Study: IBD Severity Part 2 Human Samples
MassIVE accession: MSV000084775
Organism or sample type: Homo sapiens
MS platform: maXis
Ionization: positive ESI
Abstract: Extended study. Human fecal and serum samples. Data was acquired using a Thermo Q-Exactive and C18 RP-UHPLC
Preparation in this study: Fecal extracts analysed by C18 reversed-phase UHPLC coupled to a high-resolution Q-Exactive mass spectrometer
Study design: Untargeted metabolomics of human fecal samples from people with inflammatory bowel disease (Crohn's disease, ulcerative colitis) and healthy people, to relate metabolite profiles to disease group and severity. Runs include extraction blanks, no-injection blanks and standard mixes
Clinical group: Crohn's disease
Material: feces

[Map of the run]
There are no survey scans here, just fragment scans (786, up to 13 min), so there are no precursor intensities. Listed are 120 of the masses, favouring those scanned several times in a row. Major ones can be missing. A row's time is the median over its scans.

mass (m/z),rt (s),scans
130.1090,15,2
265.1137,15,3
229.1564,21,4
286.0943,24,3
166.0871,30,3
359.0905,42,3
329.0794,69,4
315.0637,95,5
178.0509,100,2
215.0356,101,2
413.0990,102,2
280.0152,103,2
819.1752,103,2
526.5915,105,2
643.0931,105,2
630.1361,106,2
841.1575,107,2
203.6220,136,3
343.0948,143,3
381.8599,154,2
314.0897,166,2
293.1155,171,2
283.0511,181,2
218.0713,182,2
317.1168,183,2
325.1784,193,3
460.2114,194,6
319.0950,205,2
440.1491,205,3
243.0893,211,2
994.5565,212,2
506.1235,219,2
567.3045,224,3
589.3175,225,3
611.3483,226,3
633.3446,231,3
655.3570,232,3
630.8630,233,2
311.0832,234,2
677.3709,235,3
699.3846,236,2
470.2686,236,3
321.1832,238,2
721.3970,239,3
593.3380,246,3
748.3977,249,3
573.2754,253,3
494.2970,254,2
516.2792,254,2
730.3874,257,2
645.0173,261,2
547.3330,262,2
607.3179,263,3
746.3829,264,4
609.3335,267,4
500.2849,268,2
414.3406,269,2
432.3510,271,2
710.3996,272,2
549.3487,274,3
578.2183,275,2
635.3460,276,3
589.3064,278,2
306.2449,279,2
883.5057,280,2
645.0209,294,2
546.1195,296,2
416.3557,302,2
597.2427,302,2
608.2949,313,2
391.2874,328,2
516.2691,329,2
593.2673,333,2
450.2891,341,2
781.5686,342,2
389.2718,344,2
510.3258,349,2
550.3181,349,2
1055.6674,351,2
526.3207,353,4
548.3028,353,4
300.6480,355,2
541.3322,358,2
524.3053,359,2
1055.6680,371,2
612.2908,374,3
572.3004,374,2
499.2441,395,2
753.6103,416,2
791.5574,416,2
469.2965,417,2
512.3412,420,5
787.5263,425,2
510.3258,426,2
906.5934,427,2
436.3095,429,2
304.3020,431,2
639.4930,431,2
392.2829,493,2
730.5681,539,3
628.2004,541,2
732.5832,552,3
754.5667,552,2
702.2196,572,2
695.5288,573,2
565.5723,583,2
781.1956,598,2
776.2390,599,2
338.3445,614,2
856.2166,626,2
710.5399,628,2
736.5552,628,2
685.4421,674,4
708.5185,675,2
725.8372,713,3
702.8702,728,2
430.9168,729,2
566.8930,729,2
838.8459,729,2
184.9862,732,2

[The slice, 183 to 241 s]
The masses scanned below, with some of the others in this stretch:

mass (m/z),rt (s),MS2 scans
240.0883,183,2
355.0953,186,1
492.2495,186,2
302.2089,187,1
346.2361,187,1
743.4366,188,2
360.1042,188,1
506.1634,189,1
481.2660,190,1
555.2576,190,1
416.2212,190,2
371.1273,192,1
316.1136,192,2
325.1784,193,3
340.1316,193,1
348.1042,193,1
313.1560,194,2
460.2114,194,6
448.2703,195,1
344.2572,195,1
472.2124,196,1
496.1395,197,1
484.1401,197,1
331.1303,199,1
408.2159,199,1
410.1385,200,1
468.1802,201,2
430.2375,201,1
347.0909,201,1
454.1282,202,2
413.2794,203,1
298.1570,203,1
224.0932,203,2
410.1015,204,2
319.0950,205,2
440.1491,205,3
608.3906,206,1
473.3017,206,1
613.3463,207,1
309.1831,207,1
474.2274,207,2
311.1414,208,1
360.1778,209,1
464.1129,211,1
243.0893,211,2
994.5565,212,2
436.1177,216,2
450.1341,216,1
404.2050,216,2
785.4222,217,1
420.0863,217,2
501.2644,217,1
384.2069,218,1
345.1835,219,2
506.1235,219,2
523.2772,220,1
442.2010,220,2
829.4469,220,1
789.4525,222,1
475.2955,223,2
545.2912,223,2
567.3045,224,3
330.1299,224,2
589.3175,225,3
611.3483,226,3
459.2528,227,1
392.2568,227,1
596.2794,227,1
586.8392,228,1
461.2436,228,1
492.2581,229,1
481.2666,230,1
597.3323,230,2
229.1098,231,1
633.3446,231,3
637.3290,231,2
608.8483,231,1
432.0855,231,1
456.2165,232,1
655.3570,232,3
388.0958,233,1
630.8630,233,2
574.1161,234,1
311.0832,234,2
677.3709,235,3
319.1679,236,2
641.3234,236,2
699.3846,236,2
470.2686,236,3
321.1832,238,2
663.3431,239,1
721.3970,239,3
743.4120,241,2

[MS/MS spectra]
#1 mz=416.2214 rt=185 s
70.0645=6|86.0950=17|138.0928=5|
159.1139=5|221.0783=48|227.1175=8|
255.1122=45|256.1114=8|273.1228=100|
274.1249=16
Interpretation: Tentative composition C22H30N3O5+. (p = 0.54).
Peaks:
  273.1228: C15H17N2O3+ (loss of C7H13NO2)
  256.1114: C19H14N+
  255.1122: C15H15N2O2+ (loss of C7H15NO3)
  227.1175: C14H15N2O+ (loss of C8H15NO4)
  221.0783: C10H11N3O3+•
  86.0950: C5H12N+
  70.0645: C4H8N+

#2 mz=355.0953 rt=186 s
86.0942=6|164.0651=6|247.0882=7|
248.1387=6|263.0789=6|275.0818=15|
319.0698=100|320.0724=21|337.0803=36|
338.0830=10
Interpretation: Precursor loses H2O to 337.0803, 2 H2O to 319.0698.

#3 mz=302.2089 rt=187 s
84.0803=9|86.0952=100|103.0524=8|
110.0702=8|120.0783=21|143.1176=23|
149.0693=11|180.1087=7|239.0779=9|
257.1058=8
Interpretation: By mass alone: 143.1176 C7H15N2O+, 110.0702 C5H8N3+, 86.0952 C5H12N+, 84.0803 C5H10N+. Commonly read as 86.0952 (leucine or isoleucine immonium), though other structures fit.

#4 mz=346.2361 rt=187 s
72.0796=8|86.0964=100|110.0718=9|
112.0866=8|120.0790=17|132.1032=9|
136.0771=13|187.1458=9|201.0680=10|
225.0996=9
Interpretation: Tentative composition C16H32N3O5+. (p = 0.57).
Peaks:
  112.0866: C5H10N3+
  86.0964: C5H12N+
  72.0796: C4H10N+
Ranked candidates for C16H31N3O5 [M+H]+:
  Leu-Thr-Ile, CCC(C)C(NC(=O)C(NC(=O)C(N)CC(C)C)C(C)O)C(=O)O 0.16
  Leu-Thr-Leu, CC(C)CC(N)C(=O)NC(C(=O)NC(CC(C)C)C(=O)O)C(C)O 0.11
  Leu-Ile-Thr, CCC(C)C(NC(=O)C(N)CC(C)C)C(=O)NC(C(=O)O)C(C)O 0.05
  Thr-Leu-Ile, CCC(C)C(NC(=O)C(CC(C)C)NC(=O)C(N)C(C)O)C(=O)O 0.04
  not listed 0.64

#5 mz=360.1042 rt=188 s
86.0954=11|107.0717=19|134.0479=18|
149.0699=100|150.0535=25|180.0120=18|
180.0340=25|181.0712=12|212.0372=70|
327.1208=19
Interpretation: C17H17N3O4S, [M+H]+: Omeprazole sulfide 5-carboxylic acid or an isomer (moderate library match). O(C)c1ccc2[nH]c(SCc3ncc(C(=O)O)c(OC)c3C)nc2c1.
Peaks:
  327.1208: C17H17N3O4+•
  212.0372: C9H10NO3S+ (loss of C8H8N2O)
  150.0535: C8H8NO2+
  149.0699: C8H9N2O+
  107.0717: C7H9N+•

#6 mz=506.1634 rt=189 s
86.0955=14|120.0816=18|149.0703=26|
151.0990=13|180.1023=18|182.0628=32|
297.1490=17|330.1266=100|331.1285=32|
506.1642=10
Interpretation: C23H28N3O8S+; most likely C23H27N3O8S as [M+H]+. No structure assigned. (p = 0.72).
Peaks:
  182.0628: C9H12NOS+
  151.0990: C9H13NO+•
  149.0703: C8H9N2O+
  86.0955: C5H12N+

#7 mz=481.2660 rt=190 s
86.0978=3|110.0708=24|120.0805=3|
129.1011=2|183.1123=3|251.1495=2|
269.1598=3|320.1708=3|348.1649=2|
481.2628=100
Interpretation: By mass alone: 120.0805 C8H10N+.

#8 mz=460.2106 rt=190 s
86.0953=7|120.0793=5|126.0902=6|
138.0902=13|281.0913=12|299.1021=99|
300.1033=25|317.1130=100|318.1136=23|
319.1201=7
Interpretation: Tentative composition C23H30N3O7+.

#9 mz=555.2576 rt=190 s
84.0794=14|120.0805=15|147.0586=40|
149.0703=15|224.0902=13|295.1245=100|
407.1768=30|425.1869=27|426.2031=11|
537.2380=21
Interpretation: Precursor loses H2O to 537.2380. By mass alone: 120.0805 C8H10N+. Commonly read as 120.0805 (phenylalanine immonium), though other structures fit.

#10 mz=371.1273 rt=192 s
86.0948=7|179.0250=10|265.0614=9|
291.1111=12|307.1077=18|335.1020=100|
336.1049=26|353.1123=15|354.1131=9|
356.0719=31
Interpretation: Precursor loses H2O to 353.1123, 2 H2O to 335.1020, CH2O2 + H2O to 307.1077.

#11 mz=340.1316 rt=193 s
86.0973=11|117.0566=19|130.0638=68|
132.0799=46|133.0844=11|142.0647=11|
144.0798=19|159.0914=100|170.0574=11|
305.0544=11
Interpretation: C18H18N3O4+; most likely C18H17N3O4 as [M+H]+. No structure assigned. (p = 0.93). Likely class: Carboxylic acids and derivatives.
Peaks:
  159.0914: C10H11N2+ (loss of C8H7NO4)
  144.0798: C10H10N+ (loss of C8H8N2O4)
  142.0647: C10H8N+ (loss of C8H10N2O4)
  132.0799: C9H10N+
  130.0638: C9H8N+
  117.0566: C8H7N+•
Ranked candidates for C18H17N3O4 [M+H]+:
  NC(Cc1c[nH]c2ccccc12)C(=O)Nc1ccc(O)c(C(=O)O)c1 (in silico) 0.22
  not listed 0.78

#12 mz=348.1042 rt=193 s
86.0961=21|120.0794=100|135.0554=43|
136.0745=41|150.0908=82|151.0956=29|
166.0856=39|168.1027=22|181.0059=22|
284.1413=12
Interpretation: Likely COc1c(C)cnc(CS(=O)(=O)c2nc3ccc(O)cc3[nH]2)c1C (C16H17N3O4S, [M+H]+). (p = 0.75).
Peaks:
  181.0059: C7H5N2O2S+ (loss of C9H13NO2)
  166.0856: C9H12NO2+ (loss of C7H6N2O2S)
  150.0908: C9H12NO+ (piece *Cc1ncc(C)c(OC)c1C)
  136.0745: C8H10NO+ (piece *c1ncc(C)c(OC)c1C)
  135.0554: C7H7N2O+ (piece *c1nc2ccc(O)cc2[nH]1)
  120.0794: C8H10N+
  86.0961: C5H12N+
Ranked candidates for C16H17N3O4S [M+H]+:
  COc1c(C)cnc(CS(=O)(=O)c2nc3ccc(O)cc3[nH]2)c1C 0.75
  not listed 0.25

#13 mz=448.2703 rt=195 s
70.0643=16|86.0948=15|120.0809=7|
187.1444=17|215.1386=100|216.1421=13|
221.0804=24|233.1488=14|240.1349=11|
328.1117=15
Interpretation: By mass alone: 120.0809 C8H10N+, 70.0643 C4H8N+. Commonly read as 70.0643 (proline immonium), though other structures fit.

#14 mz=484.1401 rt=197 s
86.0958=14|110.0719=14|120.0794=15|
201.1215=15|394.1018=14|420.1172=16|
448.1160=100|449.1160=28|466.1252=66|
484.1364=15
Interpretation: Precursor loses CH2O2 + H2O to 420.1172. By mass alone: 120.0794 C8H10N+, 86.0958 C5H12N+.

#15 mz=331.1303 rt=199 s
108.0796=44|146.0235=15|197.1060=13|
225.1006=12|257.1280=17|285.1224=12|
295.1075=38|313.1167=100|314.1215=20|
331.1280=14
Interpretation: C17H19N2O5+; most likely C17H18N2O5 as [M+H]+. No structure assigned. (p = 0.91).
Peaks:
  331.1280: C17H19N2O5+ precursor
  313.1167: C17H17N2O4+ (loss of H2O)
  295.1075: C17H15N2O3+ (loss of 2 H2O)
  285.1224: C16H17N2O3+ (loss of CH2O2)
  257.1280: C15H17N2O2+ (loss of C2H2O3)
  225.1006: C14H13N2O+ (loss of C3H6O4)
  197.1060: C13H13N2+ (loss of C4H6O5)
  108.0796: C7H10N+

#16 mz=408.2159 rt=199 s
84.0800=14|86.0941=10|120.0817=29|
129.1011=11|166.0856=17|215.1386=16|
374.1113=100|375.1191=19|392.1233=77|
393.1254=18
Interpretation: Tentative composition C20H30N3O6+. Much of the strong signal is not assigned to this ion.

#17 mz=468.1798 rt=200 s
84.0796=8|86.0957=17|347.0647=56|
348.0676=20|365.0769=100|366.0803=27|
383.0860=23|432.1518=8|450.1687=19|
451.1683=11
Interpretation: By mass alone: 86.0957 C5H12N+, 84.0796 C5H10N+. Commonly read as 86.0957 (leucine or isoleucine immonium), though other structures fit.

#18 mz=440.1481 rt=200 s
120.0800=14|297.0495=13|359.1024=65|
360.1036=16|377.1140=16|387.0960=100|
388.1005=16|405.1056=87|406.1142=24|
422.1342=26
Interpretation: C22H22N3O7+; most likely C22H21N3O7 as [M+H]+. No structure assigned. (p = 0.75).
Peaks:
  422.1342: C22H20N3O6+ (loss of H2O)
  406.1142: C22H18N2O6+•
  405.1056: C22H17N2O6+ (loss of H2O + NH3)
  387.0960: C22H15N2O5+ (loss of 2 H2O + NH3)
  297.0495: C15H9N2O5+ (loss of C7H13NO2)
  120.0800: C8H10N+

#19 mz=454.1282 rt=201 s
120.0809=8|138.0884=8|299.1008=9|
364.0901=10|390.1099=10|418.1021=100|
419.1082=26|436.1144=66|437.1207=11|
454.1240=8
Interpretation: The ion is best explained as C20H17FN7O5+.
Peaks:
  454.1240: C20H17FN7O5+ precursor
  436.1144: C20H15FN7O4+ (loss of H2O)
  418.1021: C20H13FN7O3+ (loss of 2 H2O)
  390.1099: C19H13FN7O2+ (loss of CH2O2 + H2O)

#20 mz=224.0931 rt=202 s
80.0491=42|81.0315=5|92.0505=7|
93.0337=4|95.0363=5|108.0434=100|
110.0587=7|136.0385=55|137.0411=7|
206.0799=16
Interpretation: C11H14NO4+; most likely C11H13NO4 as [M+H]+. No structure assigned. (p = 0.97).
Peaks:
  206.0799: C11H12NO3+ (loss of H2O)
  136.0385: C7H6NO2+ (loss of C4H8O2)
  110.0587: C6H8NO+ (loss of C5H6O3)
  108.0434: C6H6NO+ (loss of C5H8O3)
  93.0337: C6H5O+ (loss of C5H9NO3)
  80.0491: C5H6N+ (loss of C6H8O4)
Ranked candidates for C11H13NO4 [M+H]+:
  5-(butanoylamino)-2-hydroxybenzoic acid, CCCC(=O)Nc1ccc(O)c(C(=O)O)c1 0.48
  2-hydroxy-5-(2-methylpropanoylamino)benzoic acid, CC(C)C(=O)Nc1ccc(O)c(C(=O)O)c1 0.06
  not listed 0.46

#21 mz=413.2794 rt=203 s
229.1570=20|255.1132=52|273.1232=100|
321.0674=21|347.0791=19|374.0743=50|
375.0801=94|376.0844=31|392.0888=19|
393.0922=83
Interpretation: Unassigned.

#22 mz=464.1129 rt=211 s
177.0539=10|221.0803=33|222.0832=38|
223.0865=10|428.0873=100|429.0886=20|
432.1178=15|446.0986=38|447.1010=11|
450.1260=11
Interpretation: Ranked ion formulas (unconfirmed): C20H19FN3O9+ 0.21. Precursor loses 2 H2O to 428.0873.

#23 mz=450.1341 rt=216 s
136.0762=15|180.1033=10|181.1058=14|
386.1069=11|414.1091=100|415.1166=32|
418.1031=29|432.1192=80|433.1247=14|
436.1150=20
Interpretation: Precursor loses H2O to 432.1192, CH4O to 418.1031.

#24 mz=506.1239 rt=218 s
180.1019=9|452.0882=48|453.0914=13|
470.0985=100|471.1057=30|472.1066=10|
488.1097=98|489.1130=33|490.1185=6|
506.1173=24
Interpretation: Ranked ion formulas (unconfirmed): C28H21NNaO7+ 0.73; C23H25NO10P+ 0.27. If right, neutral C28H21NO7, [M+Na]+.

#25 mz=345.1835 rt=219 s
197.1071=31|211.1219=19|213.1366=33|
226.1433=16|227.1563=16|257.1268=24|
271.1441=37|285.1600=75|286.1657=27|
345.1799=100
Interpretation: Composition C19H25N2O4+; not identified further. (p = 1.00).
Peaks:
  345.1799: C19H25N2O4+ precursor
  257.1268: C15H17N2O2+ (loss of C4H8O2)
  226.1433: C12H20NO3+ (loss of C7H5NO)
  213.1366: C14H17N2+ (loss of C5H8O4)
  211.1219: C14H15N2+ (loss of C5H10O4)
  197.1071: C13H13N2+ (loss of C6H12O4)

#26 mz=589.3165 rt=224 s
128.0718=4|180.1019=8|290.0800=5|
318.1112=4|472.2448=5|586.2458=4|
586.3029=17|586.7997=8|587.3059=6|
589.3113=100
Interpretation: No confident match or formula.

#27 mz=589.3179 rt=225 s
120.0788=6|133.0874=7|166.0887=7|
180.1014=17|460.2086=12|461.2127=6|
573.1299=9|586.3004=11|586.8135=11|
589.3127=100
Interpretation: No annotation.

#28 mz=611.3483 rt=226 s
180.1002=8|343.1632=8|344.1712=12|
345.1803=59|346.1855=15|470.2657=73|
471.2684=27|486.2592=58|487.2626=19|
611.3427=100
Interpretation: Tentative composition C33H47N4O7+. A better scan would help confirm this. (p = 0.70).
Peaks:
  611.3427: C33H47N4O7+ precursor
  470.2657: C31H36NO3+
  345.1803: C19H25N2O4+
  344.1712: C19H24N2O4+•
  343.1632: C19H23N2O4+
  180.1002: C10H14NO2+

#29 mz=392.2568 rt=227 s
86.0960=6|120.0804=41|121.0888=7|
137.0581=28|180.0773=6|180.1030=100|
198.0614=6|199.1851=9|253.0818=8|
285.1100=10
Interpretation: Composition C21H34N3O4+; not identified further. A better scan would help confirm this.

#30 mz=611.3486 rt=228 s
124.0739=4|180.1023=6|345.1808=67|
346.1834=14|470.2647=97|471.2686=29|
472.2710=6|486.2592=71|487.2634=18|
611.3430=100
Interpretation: Tentative composition C33H47N4O7+. A better scan would help confirm this. (p = 0.68).
Peaks:
  611.3430: C33H47N4O7+ precursor
  470.2647: C31H36NO3+
  345.1808: C22H23N3O+•

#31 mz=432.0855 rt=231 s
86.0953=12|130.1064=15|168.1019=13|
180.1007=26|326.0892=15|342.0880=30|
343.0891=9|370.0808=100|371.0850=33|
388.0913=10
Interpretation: Precursor loses CO2 to 388.0913. By mass alone: 86.0953 C5H12N+.

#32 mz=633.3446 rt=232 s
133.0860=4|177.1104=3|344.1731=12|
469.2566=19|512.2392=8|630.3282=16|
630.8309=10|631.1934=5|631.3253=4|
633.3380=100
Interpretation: No confident match or formula.

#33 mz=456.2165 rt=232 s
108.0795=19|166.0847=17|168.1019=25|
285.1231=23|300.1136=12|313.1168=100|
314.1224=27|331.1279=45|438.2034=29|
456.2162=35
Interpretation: C24H30N3O6+; most likely C24H29N3O6 as [M+H]+. No structure assigned. (p = 0.86).
Peaks:
  331.1279: C17H19N2O5+ (loss of C7H11NO)
  313.1168: C17H17N2O4+ (loss of C7H13NO2)
  300.1136: C21H16O2+•
  285.1231: C16H17N2O3+ (loss of C8H13NO3)
  166.0847: C9H12NO2+
  108.0795: C7H10N+

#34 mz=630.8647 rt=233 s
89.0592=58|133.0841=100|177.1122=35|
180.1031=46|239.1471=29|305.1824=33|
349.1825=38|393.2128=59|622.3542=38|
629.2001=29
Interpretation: By mass alone: 89.0592 C4H9O2+. Commonly read as 89.0592 (polyethylene glycol unit), though other structures fit.

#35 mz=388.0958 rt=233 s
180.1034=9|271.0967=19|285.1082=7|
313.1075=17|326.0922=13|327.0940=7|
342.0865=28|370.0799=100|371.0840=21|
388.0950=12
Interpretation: Tentative composition C21H14N3O5+. (p = 0.69).
Peaks:
  388.0950: C21H14N3O5+ precursor
  370.0799: C21H12N3O4+ (loss of H2O)
  342.0865: C20H12N3O3+ (loss of CH2O2)
  271.0967: C19H13NO+•

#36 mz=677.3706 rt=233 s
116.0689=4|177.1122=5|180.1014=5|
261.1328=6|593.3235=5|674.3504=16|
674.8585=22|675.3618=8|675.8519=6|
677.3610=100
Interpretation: No confident match or formula.

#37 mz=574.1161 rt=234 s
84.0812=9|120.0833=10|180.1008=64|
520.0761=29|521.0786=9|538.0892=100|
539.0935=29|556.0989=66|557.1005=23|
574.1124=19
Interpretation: Tentative composition C27H25ClNO11+. (p = 0.52).
Peaks:
  574.1124: C27H25ClNO11+ precursor
  556.0989: C27H23ClNO10+ (loss of H2O)
  538.0892: C27H21ClNO9+ (loss of 2 H2O)
  520.0761: C27H19ClNO8+ (loss of 3 H2O)
  180.1008: C10H14NO2+
  84.0812: C5H10N+

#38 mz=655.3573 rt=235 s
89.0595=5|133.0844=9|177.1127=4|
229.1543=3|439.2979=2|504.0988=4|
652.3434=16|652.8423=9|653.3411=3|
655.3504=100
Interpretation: By mass alone: 89.0595 C4H9O2+. Commonly read as 89.0595 (polyethylene glycol unit), though other structures fit.

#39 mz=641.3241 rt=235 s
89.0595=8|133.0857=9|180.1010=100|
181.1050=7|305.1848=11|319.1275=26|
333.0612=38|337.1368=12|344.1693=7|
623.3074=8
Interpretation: By mass alone: 133.0857 C6H13O3+, 89.0595 C4H9O2+.

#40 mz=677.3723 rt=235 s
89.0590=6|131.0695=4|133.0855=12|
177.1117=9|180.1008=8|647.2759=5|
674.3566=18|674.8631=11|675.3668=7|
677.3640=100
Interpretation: By mass alone: 133.0855 C6H13O3+, 131.0695 C6H11O3+, 89.0590 C4H9O2+. Commonly read as 133.0855 (polyethylene glycol unit), 89.0590 (polyethylene glycol unit), though other structures fit.

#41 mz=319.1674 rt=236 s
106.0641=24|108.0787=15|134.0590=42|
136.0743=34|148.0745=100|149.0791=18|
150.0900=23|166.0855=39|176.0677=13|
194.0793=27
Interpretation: C17H23N2O4+; most likely C17H22N2O4 as [M+H]+. No structure assigned. (p = 0.84).
Peaks:
  194.0793: C10H12NO3+ (loss of C7H11NO)
  166.0855: C9H12NO2+ (loss of C8H11NO2)
  150.0900: C9H12NO+ (loss of C8H11NO3)
  148.0745: C9H10NO+ (loss of C8H13NO3)
  136.0743: C8H10NO+ (loss of C9H13NO3)
  134.0590: C8H8NO+ (loss of C9H15NO3)
  106.0641: C7H8N+

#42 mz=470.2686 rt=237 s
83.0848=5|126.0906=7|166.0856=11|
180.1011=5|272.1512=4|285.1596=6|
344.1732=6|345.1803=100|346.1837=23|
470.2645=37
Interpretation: By mass alone: 126.0906 C7H12NO+, 83.0848 C6H11+.

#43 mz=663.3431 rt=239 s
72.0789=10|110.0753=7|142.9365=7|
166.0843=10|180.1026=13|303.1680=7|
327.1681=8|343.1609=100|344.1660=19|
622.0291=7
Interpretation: C34H48N4NaO8+; most likely C17H24N2O4 as [2M+Na]+. No structure assigned. This ion alone may not settle the call. (p = 0.82).
Peaks:
  343.1609: C17H24N2NaO4+
  327.1681: C19H23N2O3+
  303.1680: C17H23N2O3+

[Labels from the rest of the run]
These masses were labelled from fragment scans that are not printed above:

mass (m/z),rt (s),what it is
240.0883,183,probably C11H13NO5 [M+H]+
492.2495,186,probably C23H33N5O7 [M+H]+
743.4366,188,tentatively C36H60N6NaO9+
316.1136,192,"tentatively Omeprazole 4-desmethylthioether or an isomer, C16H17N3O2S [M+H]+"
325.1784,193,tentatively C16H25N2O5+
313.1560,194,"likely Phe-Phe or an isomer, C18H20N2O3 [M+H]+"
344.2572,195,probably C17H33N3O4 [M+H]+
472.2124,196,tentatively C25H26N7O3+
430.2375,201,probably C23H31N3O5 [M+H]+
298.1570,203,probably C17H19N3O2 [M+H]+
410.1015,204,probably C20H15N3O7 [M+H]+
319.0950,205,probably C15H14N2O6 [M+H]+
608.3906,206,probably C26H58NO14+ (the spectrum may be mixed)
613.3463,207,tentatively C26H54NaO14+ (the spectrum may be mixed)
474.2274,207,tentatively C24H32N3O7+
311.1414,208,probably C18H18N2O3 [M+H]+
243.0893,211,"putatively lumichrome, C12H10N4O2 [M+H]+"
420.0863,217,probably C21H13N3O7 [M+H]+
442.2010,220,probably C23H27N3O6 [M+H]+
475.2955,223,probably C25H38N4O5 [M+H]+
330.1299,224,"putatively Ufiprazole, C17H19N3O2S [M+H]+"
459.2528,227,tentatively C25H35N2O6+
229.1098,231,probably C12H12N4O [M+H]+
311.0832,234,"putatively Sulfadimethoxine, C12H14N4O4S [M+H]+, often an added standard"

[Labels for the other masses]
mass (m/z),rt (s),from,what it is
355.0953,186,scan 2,no label
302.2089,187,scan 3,no label
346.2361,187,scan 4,tentatively C16H32N3O5+
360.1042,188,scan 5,"tentatively Omeprazole sulfide 5-carboxylic acid or an isomer, C17H17N3O4S [M+H]+"
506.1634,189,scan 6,probably C23H27N3O8S [M+H]+
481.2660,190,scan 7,no label
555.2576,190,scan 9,no label
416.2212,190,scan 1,tentatively C22H30N3O5+
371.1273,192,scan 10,no label
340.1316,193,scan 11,probably C18H17N3O4 [M+H]+
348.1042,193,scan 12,"likely COc1c(C)cnc(CS(=O)(=O)c2nc3ccc(O)cc3[nH]2)c1C, C16H17N3O4S [M+H]+"
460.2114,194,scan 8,tentatively C23H30N3O7+
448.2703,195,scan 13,no label
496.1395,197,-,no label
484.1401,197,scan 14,no label
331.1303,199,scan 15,probably C17H18N2O5 [M+H]+
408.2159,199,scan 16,tentatively C20H30N3O6+ (the spectrum may be mixed)
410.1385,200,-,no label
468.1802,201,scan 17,no label
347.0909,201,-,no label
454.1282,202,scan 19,C20H17FN7O5+
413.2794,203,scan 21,no label
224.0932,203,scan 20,probably C11H13NO4 [M+H]+
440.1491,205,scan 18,probably C22H21N3O7 [M+H]+
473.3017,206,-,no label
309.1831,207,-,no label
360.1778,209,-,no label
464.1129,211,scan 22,no label
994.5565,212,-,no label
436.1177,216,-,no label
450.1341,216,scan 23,no label
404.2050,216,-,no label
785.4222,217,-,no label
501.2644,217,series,"probably an ethoxylated polymer, in a series 44.026 Da apart in neutral mass"
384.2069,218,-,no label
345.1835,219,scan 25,C19H25N2O4+
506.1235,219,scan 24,no label
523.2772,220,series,"probably an ethoxylated polymer, in a series 44.026 Da apart in neutral mass"
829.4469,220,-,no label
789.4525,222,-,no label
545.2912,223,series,"probably an ethoxylated polymer, in a series 44.026 Da apart in neutral mass"
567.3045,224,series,"probably an ethoxylated polymer, in a series 44.026 Da apart in neutral mass"
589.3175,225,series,"probably an ethoxylated polymer, in a series 44.026 Da apart in neutral mass"
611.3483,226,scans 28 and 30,tentatively C33H47N4O7+
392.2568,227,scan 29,probably C21H34N3O4+
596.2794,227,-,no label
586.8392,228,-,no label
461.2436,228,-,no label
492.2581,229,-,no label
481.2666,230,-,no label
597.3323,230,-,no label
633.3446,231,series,"probably an ethoxylated polymer, in a series 44.026 Da apart in neutral mass"
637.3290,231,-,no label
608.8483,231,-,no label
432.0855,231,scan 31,no label
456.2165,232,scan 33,probably C24H29N3O6 [M+H]+
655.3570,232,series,"probably an ethoxylated polymer, in a series 44.026 Da apart in neutral mass"
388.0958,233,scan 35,tentatively C21H14N3O5+
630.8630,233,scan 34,no label
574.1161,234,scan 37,tentatively C27H25ClNO11+
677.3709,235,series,"probably an ethoxylated polymer, in a series 44.026 Da apart in neutral mass"
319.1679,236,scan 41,probably C17H22N2O4 [M+H]+
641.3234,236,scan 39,no label
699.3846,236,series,"probably an ethoxylated polymer, in a series 44.026 Da apart in neutral mass"
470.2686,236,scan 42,no label
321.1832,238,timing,probably [M+H]+ of the molecule that gives 663.3431 (C17H24N2O4)
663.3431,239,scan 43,probably C17H24N2O4 [2M+Na]+
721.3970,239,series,"probably an ethoxylated polymer, in a series 44.026 Da apart in neutral mass"
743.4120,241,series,"probably an ethoxylated polymer, in a series 44.026 Da apart in neutral mass"

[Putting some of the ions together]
- At 239 s, 2 masses probably come from one molecule, C17H24N2O4: 663.3431 [2M+Na]+ and 321.1832 [M+H]+.